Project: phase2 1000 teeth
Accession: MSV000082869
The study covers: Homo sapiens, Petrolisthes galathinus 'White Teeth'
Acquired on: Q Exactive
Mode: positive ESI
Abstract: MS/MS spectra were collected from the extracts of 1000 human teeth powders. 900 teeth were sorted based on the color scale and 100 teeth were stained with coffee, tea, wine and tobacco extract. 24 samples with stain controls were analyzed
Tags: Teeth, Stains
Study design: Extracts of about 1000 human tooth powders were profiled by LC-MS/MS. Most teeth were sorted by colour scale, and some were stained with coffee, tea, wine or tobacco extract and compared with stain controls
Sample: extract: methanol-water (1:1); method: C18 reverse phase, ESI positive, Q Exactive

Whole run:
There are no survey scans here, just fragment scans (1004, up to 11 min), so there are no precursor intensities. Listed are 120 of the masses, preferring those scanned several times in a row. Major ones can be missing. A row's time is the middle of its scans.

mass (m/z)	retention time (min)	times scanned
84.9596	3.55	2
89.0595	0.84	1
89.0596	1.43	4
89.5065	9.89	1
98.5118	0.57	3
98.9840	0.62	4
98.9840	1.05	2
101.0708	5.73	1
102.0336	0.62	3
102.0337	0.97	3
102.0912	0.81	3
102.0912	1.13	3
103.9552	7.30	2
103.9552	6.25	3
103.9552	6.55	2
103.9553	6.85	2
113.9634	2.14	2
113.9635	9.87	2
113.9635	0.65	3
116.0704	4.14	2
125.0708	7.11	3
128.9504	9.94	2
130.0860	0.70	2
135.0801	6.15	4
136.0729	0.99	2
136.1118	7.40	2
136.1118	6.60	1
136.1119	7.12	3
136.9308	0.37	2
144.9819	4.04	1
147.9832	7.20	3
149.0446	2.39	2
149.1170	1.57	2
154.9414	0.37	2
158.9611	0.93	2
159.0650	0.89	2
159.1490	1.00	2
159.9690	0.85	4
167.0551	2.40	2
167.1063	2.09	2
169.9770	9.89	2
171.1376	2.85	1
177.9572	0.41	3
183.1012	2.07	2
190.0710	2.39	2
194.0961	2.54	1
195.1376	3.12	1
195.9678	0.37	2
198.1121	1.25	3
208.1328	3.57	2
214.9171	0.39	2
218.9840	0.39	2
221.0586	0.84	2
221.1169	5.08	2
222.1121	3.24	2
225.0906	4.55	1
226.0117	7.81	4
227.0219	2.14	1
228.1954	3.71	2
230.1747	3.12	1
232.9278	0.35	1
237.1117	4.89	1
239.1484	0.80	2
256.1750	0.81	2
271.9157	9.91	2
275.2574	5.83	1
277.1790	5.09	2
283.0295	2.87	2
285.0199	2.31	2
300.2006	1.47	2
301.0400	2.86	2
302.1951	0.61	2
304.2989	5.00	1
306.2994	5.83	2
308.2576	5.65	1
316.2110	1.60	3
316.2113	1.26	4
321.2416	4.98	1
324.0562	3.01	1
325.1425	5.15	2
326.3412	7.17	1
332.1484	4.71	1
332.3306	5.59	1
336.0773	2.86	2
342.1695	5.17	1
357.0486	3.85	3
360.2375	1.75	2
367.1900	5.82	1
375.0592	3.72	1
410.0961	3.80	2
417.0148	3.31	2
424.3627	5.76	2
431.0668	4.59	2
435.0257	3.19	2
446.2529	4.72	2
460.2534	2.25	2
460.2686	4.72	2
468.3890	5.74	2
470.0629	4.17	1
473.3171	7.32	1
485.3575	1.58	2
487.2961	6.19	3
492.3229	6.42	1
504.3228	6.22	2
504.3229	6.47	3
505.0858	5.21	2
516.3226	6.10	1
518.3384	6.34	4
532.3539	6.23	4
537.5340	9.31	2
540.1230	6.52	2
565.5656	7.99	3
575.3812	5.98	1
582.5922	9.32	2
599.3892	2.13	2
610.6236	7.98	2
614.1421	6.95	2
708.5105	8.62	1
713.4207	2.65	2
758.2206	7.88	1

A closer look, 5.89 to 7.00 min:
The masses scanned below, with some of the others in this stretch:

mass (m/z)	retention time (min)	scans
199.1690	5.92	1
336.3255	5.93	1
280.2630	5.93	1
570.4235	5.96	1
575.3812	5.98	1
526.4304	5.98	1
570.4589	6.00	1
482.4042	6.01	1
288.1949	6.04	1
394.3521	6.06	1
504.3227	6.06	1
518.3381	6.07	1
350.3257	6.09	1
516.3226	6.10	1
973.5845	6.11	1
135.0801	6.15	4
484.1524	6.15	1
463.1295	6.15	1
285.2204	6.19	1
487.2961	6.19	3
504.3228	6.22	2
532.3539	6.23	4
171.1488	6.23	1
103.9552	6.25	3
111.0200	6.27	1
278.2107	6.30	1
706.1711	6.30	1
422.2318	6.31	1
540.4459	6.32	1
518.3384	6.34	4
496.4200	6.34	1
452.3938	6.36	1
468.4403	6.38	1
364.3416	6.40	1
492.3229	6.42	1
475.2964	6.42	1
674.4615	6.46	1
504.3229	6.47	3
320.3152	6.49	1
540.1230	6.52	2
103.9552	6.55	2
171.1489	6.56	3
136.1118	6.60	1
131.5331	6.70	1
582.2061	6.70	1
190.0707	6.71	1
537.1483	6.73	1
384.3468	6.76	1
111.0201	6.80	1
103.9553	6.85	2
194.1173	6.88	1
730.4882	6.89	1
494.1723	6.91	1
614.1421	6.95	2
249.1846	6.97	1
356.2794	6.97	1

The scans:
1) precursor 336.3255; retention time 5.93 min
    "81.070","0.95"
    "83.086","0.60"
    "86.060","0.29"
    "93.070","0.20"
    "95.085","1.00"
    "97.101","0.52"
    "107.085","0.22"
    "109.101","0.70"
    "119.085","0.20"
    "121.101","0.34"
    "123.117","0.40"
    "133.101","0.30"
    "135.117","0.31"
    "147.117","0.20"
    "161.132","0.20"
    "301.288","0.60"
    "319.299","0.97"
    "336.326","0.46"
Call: Ion C22H42NO+, likely [M+H]+ of C22H41NO; structure open.

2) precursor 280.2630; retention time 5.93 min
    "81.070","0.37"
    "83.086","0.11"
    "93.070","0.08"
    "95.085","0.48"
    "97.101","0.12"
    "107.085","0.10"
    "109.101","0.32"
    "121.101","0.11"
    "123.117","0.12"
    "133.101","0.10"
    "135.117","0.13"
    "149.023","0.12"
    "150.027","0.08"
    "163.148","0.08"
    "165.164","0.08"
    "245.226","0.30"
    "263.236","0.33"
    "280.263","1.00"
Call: Composition C18H34NO+; not identified further.

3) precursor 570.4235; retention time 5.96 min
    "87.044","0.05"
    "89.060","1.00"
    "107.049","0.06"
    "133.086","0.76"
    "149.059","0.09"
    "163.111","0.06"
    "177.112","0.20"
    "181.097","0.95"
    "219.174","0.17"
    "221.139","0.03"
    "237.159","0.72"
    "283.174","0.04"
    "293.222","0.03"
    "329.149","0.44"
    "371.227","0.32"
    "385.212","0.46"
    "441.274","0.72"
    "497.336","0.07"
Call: Best structure, with high confidence: Antioxidant 1024, CC(C)(C)c1cc(CCC(=O)NNC(=O)CCc2cc(C(C)(C)C)c(O)c(C(C)(C)C)c2)cc(C(C)(C)C)c1O (C34H52N2O4, [M+NH4]+).
Candidates for C34H52N2O4 [M+NH4]+, with the chance of each: Antioxidant 1024, CC(C)(C)c1cc(CCC(=O)NNC(=O)CCc2cc(C(C)(C)C)c(O)c(C(C)(C)C)c2)cc(C(C)(C)C)c1O: 0.92 | none of these: 0.08

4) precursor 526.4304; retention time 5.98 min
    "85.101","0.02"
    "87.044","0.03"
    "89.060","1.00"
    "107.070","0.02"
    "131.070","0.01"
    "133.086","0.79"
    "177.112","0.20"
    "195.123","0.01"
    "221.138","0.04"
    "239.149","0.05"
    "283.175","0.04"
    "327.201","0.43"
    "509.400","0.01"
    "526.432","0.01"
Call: Ion C27H60NO8+, likely [M+NH4]+ of C27H56O8; structure open. Likely class: Organooxygen compounds.
Candidates for C27H56O8 [M+NH4]+, with the chance of each: CCCCCCCCCCCCCOCCOCCOCCOCCOCCOCCOCCO: 0.19 | CCCCCCCCCCCC(C)OCCOCCOCCOCCOCCOCCOCCO (in silico): 0.10 | none of these: 0.71

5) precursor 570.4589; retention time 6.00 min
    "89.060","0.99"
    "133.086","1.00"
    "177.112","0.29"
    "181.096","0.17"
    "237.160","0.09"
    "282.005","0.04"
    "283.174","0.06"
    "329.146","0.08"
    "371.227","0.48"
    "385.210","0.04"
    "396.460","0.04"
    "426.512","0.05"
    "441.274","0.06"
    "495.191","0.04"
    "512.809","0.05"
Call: Ion C29H64NO9+, likely [M+NH4]+ of C29H60O9; structure open. Likely class: Organooxygen compounds.
Candidates for C29H60O9 [M+NH4]+, with the chance of each: CCCCCCCCCCCC(C)OCCOCCOCCOCCOCCOCCOCCOCCO: 0.26 | CCCCCCCCCCCCCOCCOCCOCCOCCOCCOCCOCCOCCO: 0.14 | CCCCCCCCCCC(CC)OCCOCCOCCOCCOCCOCCOCCOCCO (in silico): 0.04 | CCCCCCC(CCCCCC)OCCOCCOCCOCCOCCOCCOCCOCCO (in silico): 0.03 | none of these: 0.53

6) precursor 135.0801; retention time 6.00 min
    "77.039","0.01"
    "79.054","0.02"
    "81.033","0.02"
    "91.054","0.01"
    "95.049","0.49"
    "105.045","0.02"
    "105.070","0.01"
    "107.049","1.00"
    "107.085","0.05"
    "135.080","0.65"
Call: Composition C9H11O+; not identified further. Likely class: Phenol ethers.

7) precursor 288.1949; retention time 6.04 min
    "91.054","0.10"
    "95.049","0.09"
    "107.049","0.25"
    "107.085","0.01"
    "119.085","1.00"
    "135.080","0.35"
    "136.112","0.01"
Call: Ion C18H26NO2+, likely [M+NH4]+ of C18H22O2; structure open. Likely class: Benzene and substituted derivatives.
Candidates for C18H22O2 [M+NH4]+, with the chance of each: Dicumyl peroxide, CC(C)(OOC(C)(C)c1ccccc1)c1ccccc1: 0.10 | none of these: 0.90

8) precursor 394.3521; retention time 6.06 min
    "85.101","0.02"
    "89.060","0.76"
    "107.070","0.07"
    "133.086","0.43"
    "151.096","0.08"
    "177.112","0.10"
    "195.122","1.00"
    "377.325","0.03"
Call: Ion C21H48NO5+, likely [M+NH4]+ of C21H44O5; structure open. Likely class: Organooxygen compounds.
Candidates for C21H44O5 [M+NH4]+, with the chance of each: 2-[2-[2-(2-tridecoxyethoxy)ethoxy]ethoxy]ethanol, CCCCCCCCCCCCCOCCOCCOCCOCCO: 0.13 | 2-[2-[2-(2-tridecan-7-yloxyethoxy)ethoxy]ethoxy]ethanol, CCCCCCC(CCCCCC)OCCOCCOCCOCCO: 0.06 | CCCCCCCCCCCC(C)OCCOCCOCCOCCO (in silico): 0.04 | none of these: 0.77

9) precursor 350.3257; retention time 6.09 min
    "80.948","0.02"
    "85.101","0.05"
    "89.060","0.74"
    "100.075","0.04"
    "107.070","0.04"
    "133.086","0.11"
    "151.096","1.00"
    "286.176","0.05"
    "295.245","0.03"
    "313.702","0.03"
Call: Ion C19H44NO4+, likely [M+NH4]+ of C19H40O4; structure open.
Candidates for C19H40O4 [M+NH4]+, with the chance of each: 2-[2-(2-tridecoxyethoxy)ethoxy]ethanol, CCCCCCCCCCCCCOCCOCCOCCO: 0.50 | 2-[2-(2-tridecan-2-yloxyethoxy)ethoxy]ethanol, CCCCCCCCCCCC(C)OCCOCCOCCO: 0.09 | none of these: 0.41

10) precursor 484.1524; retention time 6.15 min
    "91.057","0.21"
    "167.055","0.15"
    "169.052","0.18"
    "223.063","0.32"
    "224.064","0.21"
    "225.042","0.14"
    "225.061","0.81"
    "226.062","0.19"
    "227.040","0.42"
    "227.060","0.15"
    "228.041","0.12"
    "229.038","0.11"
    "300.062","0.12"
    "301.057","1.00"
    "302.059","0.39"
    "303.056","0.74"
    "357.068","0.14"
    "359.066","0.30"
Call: Formula candidates: C24H26N3O6S+ 0.36.

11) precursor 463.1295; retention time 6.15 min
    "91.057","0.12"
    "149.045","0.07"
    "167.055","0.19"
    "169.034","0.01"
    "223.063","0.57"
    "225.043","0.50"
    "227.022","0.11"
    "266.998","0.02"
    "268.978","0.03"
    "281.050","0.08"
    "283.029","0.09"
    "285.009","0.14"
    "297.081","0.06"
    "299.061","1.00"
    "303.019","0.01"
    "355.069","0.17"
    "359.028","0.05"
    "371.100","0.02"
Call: Likely siloxane background ion.

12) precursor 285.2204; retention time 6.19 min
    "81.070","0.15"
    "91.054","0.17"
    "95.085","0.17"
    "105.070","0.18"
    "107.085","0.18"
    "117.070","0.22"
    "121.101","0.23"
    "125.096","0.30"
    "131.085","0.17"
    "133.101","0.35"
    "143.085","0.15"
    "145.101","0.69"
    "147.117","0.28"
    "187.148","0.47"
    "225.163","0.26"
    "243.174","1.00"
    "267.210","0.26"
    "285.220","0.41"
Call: Composition C20H29O+; not identified further. Likely class: Prenol lipids.

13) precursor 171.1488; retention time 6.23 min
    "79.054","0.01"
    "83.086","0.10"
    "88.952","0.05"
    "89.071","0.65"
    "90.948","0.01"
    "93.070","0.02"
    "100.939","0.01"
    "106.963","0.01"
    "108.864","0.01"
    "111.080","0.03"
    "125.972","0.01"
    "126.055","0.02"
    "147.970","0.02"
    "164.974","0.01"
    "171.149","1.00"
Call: Ion C9H19N2O+, likely [M+H]+ of C9H18N2O; structure open.
Candidates for C9H18N2O [M+H]+, with the chance of each: 2-amino-N-cyclohexylpropanamide, CC(N)C(=O)NC1CCCCC1: 0.08 | 2-(methylamino)-N-(1-methylcyclopentyl)acetamide, CNCC(=O)NC1(C)CCCC1: 0.04 | 1-Cyclohexyl-3-ethylurea, CCNC(=O)NC1CCCCC1: 0.04 | none of these: 0.84

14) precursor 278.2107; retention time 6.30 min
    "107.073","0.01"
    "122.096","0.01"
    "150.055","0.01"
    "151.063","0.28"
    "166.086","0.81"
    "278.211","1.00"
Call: C17H27NO2, seen as [M+H]+. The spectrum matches 2-Ethylhexyl 4-(dimethylamino)benzoate, C(CC)CC(CC)COC(=O)c1ccc(N(C)C)cc1 (MSI level 2). The spectrum does not separate it from Terbucarb (CNC(=O)Oc1c(C(C)(C)C)cc(C)cc1C(C)(C)C).

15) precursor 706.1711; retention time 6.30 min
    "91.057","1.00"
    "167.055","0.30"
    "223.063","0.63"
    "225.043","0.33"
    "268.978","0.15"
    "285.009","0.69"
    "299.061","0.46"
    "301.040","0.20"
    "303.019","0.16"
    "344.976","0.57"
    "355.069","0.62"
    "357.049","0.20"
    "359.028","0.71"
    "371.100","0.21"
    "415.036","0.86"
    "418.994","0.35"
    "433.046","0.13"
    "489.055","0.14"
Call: Likely siloxane background ion.

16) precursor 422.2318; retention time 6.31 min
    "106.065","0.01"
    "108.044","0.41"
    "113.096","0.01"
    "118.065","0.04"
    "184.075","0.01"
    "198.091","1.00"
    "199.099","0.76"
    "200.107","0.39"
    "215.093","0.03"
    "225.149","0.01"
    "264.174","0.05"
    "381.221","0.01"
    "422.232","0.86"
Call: Tentative composition C26H32NO4+.
Candidates for C26H31NO4 [M+H]+, with the chance of each: COc1cc2c(c(OC)c1)C(C)N(c1ccc(OC)c3c(OC)cc(C)cc13)C(C)C2: 0.16 | CC#CC(CC(=O)OCC)c1ccc(NC(=O)C(C)Oc2cccc(C(C)C)c2)cc1: 0.14 | COc1ccc(-c2ccc(CCC(=O)O)n2CCOc2cc(C)ccc2C(C)C)cc1: 0.05 | CC#CC(CC(=O)O)c1ccc(NC(=O)C(C)Oc2cc(C)ccc2C(C)(C)C)cc1: 0.04 | none of these: 0.61

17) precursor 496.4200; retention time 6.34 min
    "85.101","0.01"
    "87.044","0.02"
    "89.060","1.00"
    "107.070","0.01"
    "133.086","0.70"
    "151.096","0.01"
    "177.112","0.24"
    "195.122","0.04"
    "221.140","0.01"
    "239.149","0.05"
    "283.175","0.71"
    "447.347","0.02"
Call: Ion C26H58NO7+, likely [M+NH4]+ of C26H54O7; structure open. Likely class: Organooxygen compounds.

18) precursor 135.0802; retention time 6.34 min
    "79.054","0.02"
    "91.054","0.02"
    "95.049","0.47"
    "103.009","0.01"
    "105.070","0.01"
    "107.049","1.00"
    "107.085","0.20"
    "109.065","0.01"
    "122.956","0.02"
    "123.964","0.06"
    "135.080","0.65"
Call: Composition C9H11O+; not identified further. Likely class: Phenol ethers.

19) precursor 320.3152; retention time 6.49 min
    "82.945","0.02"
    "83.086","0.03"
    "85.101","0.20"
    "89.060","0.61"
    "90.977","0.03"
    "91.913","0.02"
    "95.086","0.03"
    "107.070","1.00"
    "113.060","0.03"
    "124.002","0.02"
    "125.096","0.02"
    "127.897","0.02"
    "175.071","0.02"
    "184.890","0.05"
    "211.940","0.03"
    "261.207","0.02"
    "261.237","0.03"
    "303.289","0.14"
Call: Ion C18H42NO3+, likely [M+NH4]+ of C18H38O3; structure open.
Candidates for C18H38O3 [M+NH4]+, with the chance of each: 2-(2-tetradecoxyethoxy)ethanol, CCCCCCCCCCCCCCOCCOCCO: 0.25 | CC(C)CCCCCCCCCCCOCCOCCO (in silico): 0.04 | none of these: 0.71

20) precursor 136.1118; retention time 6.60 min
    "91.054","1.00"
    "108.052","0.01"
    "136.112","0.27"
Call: Composition C9H14N+; not identified further.

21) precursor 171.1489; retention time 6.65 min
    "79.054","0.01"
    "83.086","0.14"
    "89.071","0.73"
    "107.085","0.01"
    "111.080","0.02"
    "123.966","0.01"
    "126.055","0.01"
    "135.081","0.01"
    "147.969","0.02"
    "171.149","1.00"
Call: Ion C9H19N2O+, likely [M+H]+ of C9H18N2O; structure open.
Candidates for C9H18N2O [M+H]+, with the chance of each: 2-amino-N-cyclohexylpropanamide, CC(N)C(=O)NC1CCCCC1: 0.08 | 2-(methylamino)-N-(1-methylcyclopentyl)acetamide, CNCC(=O)NC1(C)CCCC1: 0.04 | 1-Cyclohexyl-3-ethylurea, CCNC(=O)NC1CCCCC1: 0.04 | none of these: 0.84

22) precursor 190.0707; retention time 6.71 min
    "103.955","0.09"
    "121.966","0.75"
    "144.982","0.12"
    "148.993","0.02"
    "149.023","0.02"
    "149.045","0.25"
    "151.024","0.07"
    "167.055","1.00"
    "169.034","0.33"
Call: Likely siloxane background ion.

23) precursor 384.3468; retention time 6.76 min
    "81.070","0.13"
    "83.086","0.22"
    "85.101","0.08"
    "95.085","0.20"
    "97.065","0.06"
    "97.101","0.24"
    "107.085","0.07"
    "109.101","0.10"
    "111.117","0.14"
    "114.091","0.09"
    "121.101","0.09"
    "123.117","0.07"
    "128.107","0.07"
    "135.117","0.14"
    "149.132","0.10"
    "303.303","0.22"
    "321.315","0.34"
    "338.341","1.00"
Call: Ion C23H46NO3+, likely [M+H]+ of C23H45NO3; structure open.
Candidates for C23H45NO3 [M+H]+, with the chance of each: 23-amino-23-oxotricosanoic acid, NC(=O)CCCCCCCCCCCCCCCCCCCCCC(=O)O: 0.14 | none of these: 0.86

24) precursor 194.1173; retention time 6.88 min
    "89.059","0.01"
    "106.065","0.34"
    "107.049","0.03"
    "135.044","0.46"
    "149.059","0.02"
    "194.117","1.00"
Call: Ion C11H16NO2+, likely [M+H]+ of C11H15NO2; structure open.
Candidates, with the chance of each: 2-phenyl-2-(propylamino)acetic acid, CCCNC(C(=O)O)c1ccccc1 as [M+H]+: 0.28 | isoproterenol, CC(C)NCC(O)c1ccc(O)c(O)c1 as [M+H-H2O]+: 0.06 | none of these: 0.66

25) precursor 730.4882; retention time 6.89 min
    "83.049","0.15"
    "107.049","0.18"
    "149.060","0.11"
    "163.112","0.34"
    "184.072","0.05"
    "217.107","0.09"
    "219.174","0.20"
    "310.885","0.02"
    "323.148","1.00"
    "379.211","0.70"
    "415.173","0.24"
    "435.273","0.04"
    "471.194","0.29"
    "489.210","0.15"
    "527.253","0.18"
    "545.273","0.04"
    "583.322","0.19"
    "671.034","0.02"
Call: Ion C42H68NO9+, likely [M+NH4]+ of C42H64O9; structure open. Likely class: Benzene and substituted derivatives.
Candidates for C42H64O9 [M+NH4]+, with the chance of each: CCC(=O)OCC(CO)(COC(=O)CCc1cc(C(C)(C)C)c(O)c(C(C)(C)C)c1)COC(=O)CCc1cc(C(C)(C)C)c(O)c(C(C)(C)C)c1 (in silico): 0.12 | CC(C)(C)c1cc(CCC(=O)OCC(CO)(COCC2CO2)COC(=O)CCc2cc(C(C)(C)C)c(O)c(C(C)(C)C)c2)cc(C(C)(C)C)c1O (in silico): 0.08 | none of these: 0.80

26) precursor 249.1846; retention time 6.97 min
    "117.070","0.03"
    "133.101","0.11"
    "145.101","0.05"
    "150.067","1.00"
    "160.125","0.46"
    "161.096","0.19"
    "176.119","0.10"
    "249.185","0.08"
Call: Composition C16H25O2+; not identified further. Possibly formed in the source.

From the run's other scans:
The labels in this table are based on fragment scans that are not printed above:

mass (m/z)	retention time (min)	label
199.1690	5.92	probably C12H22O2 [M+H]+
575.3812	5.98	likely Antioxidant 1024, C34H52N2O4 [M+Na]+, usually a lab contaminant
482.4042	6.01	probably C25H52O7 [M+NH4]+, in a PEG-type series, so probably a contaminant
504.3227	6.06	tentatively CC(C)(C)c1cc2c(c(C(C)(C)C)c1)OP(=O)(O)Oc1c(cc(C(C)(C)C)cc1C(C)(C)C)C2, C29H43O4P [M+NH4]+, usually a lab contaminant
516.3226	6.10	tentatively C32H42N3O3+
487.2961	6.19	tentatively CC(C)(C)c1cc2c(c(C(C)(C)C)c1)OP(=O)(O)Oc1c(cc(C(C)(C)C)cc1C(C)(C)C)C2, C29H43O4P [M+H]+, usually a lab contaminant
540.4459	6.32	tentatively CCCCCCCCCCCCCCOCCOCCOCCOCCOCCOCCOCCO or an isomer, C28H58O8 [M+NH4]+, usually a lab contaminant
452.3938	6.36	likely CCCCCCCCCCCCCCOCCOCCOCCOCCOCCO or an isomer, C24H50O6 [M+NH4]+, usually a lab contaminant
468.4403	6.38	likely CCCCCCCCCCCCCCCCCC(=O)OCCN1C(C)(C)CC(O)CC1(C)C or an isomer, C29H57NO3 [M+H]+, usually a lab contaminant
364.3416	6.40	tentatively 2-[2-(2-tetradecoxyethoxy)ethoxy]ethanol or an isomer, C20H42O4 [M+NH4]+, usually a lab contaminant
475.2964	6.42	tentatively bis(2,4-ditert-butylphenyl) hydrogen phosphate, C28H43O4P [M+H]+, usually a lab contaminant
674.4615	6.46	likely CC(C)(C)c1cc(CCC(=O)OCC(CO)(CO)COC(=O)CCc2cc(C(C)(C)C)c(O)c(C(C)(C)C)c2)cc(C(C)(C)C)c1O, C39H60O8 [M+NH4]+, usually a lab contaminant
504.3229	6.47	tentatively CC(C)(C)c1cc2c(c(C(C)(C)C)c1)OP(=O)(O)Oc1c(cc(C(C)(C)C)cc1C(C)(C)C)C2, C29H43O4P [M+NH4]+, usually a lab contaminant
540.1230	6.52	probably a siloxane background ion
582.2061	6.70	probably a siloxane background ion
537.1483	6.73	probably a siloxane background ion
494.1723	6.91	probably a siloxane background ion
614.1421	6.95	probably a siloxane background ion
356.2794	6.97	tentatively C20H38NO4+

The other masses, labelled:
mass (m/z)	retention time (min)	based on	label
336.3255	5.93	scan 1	probably C22H41NO [M+H]+
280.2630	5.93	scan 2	C18H34NO+
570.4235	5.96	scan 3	Antioxidant 1024, C34H52N2O4 [M+NH4]+, usually a lab contaminant
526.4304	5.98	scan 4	probably C27H56O8 [M+NH4]+, in a PEG-type series, so probably a contaminant
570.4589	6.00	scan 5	probably C29H60O9 [M+NH4]+
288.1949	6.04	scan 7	probably C18H22O2 [M+NH4]+
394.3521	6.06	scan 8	probably C21H44O5 [M+NH4]+, in a PEG-type series, so probably a contaminant
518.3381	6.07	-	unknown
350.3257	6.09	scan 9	probably C19H40O4 [M+NH4]+, in a PEG-type series, so probably a contaminant
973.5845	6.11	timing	probably [2M+H]+ of the molecule that gives 504.3227 (C29H43O4P), usually a lab contaminant
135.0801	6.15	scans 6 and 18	C9H11O+
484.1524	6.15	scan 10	unknown
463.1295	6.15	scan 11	probably a siloxane background ion
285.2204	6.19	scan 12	C20H29O+
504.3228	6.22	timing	probably [M+NH4]+ of the molecule that gives 487.2961 (C29H43O4P), usually a lab contaminant
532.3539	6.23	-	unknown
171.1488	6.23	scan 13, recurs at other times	probably C9H18N2O [M+H]+ (perhaps background, or a peak's tail)
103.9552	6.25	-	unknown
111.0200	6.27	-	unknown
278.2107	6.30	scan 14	putatively 2-Ethylhexyl 4-(dimethylamino)benzoate or an isomer, C17H27NO2 [M+H]+
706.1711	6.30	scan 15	probably a siloxane background ion
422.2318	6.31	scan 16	tentatively C26H32NO4+
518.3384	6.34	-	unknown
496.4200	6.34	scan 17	probably C26H54O7 [M+NH4]+
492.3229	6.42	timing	probably [M+NH4]+ of the molecule that gives 475.2964 (C28H43O4P), usually a lab contaminant
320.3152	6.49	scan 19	probably C18H38O3 [M+NH4]+
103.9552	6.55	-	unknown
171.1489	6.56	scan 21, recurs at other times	probably C9H18N2O [M+H]+ (perhaps background, or a peak's tail)
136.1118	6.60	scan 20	C9H14N+
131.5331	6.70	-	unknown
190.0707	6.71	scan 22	probably a siloxane background ion
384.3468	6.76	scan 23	probably C23H45NO3 [M+H]+
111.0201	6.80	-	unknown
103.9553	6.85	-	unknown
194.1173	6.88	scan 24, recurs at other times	probably C11H15NO2 [M+H]+ (perhaps background, or a peak's tail)
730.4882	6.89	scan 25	probably C42H64O9 [M+NH4]+
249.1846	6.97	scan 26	C16H25O2+

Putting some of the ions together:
- At 6.06 min, 2 masses probably come from one molecule, tentatively CC(C)(C)c1cc2c(c(C(C)(C)C)c1)OP(=O)(O)Oc1c(cc(C(C)(C)C)cc1C(C)(C)C)C2 (C29H43O4P), usually a lab contaminant: 504.3227 [M+NH4]+ and 973.5845 [2M+H]+.
- At 6.19 min, 2 masses probably come from one molecule, tentatively CC(C)(C)c1cc2c(c(C(C)(C)C)c1)OP(=O)(O)Oc1c(cc(C(C)(C)C)cc1C(C)(C)C)C2 (C29H43O4P), usually a lab contaminant: 487.2961 [M+H]+ and 504.3228 [M+NH4]+.
- At 6.42 min, 2 masses probably come from one molecule, tentatively bis(2,4-ditert-butylphenyl) hydrogen phosphate (C28H43O4P), usually a lab contaminant: 475.2964 [M+H]+ and 492.3229 [M+NH4]+.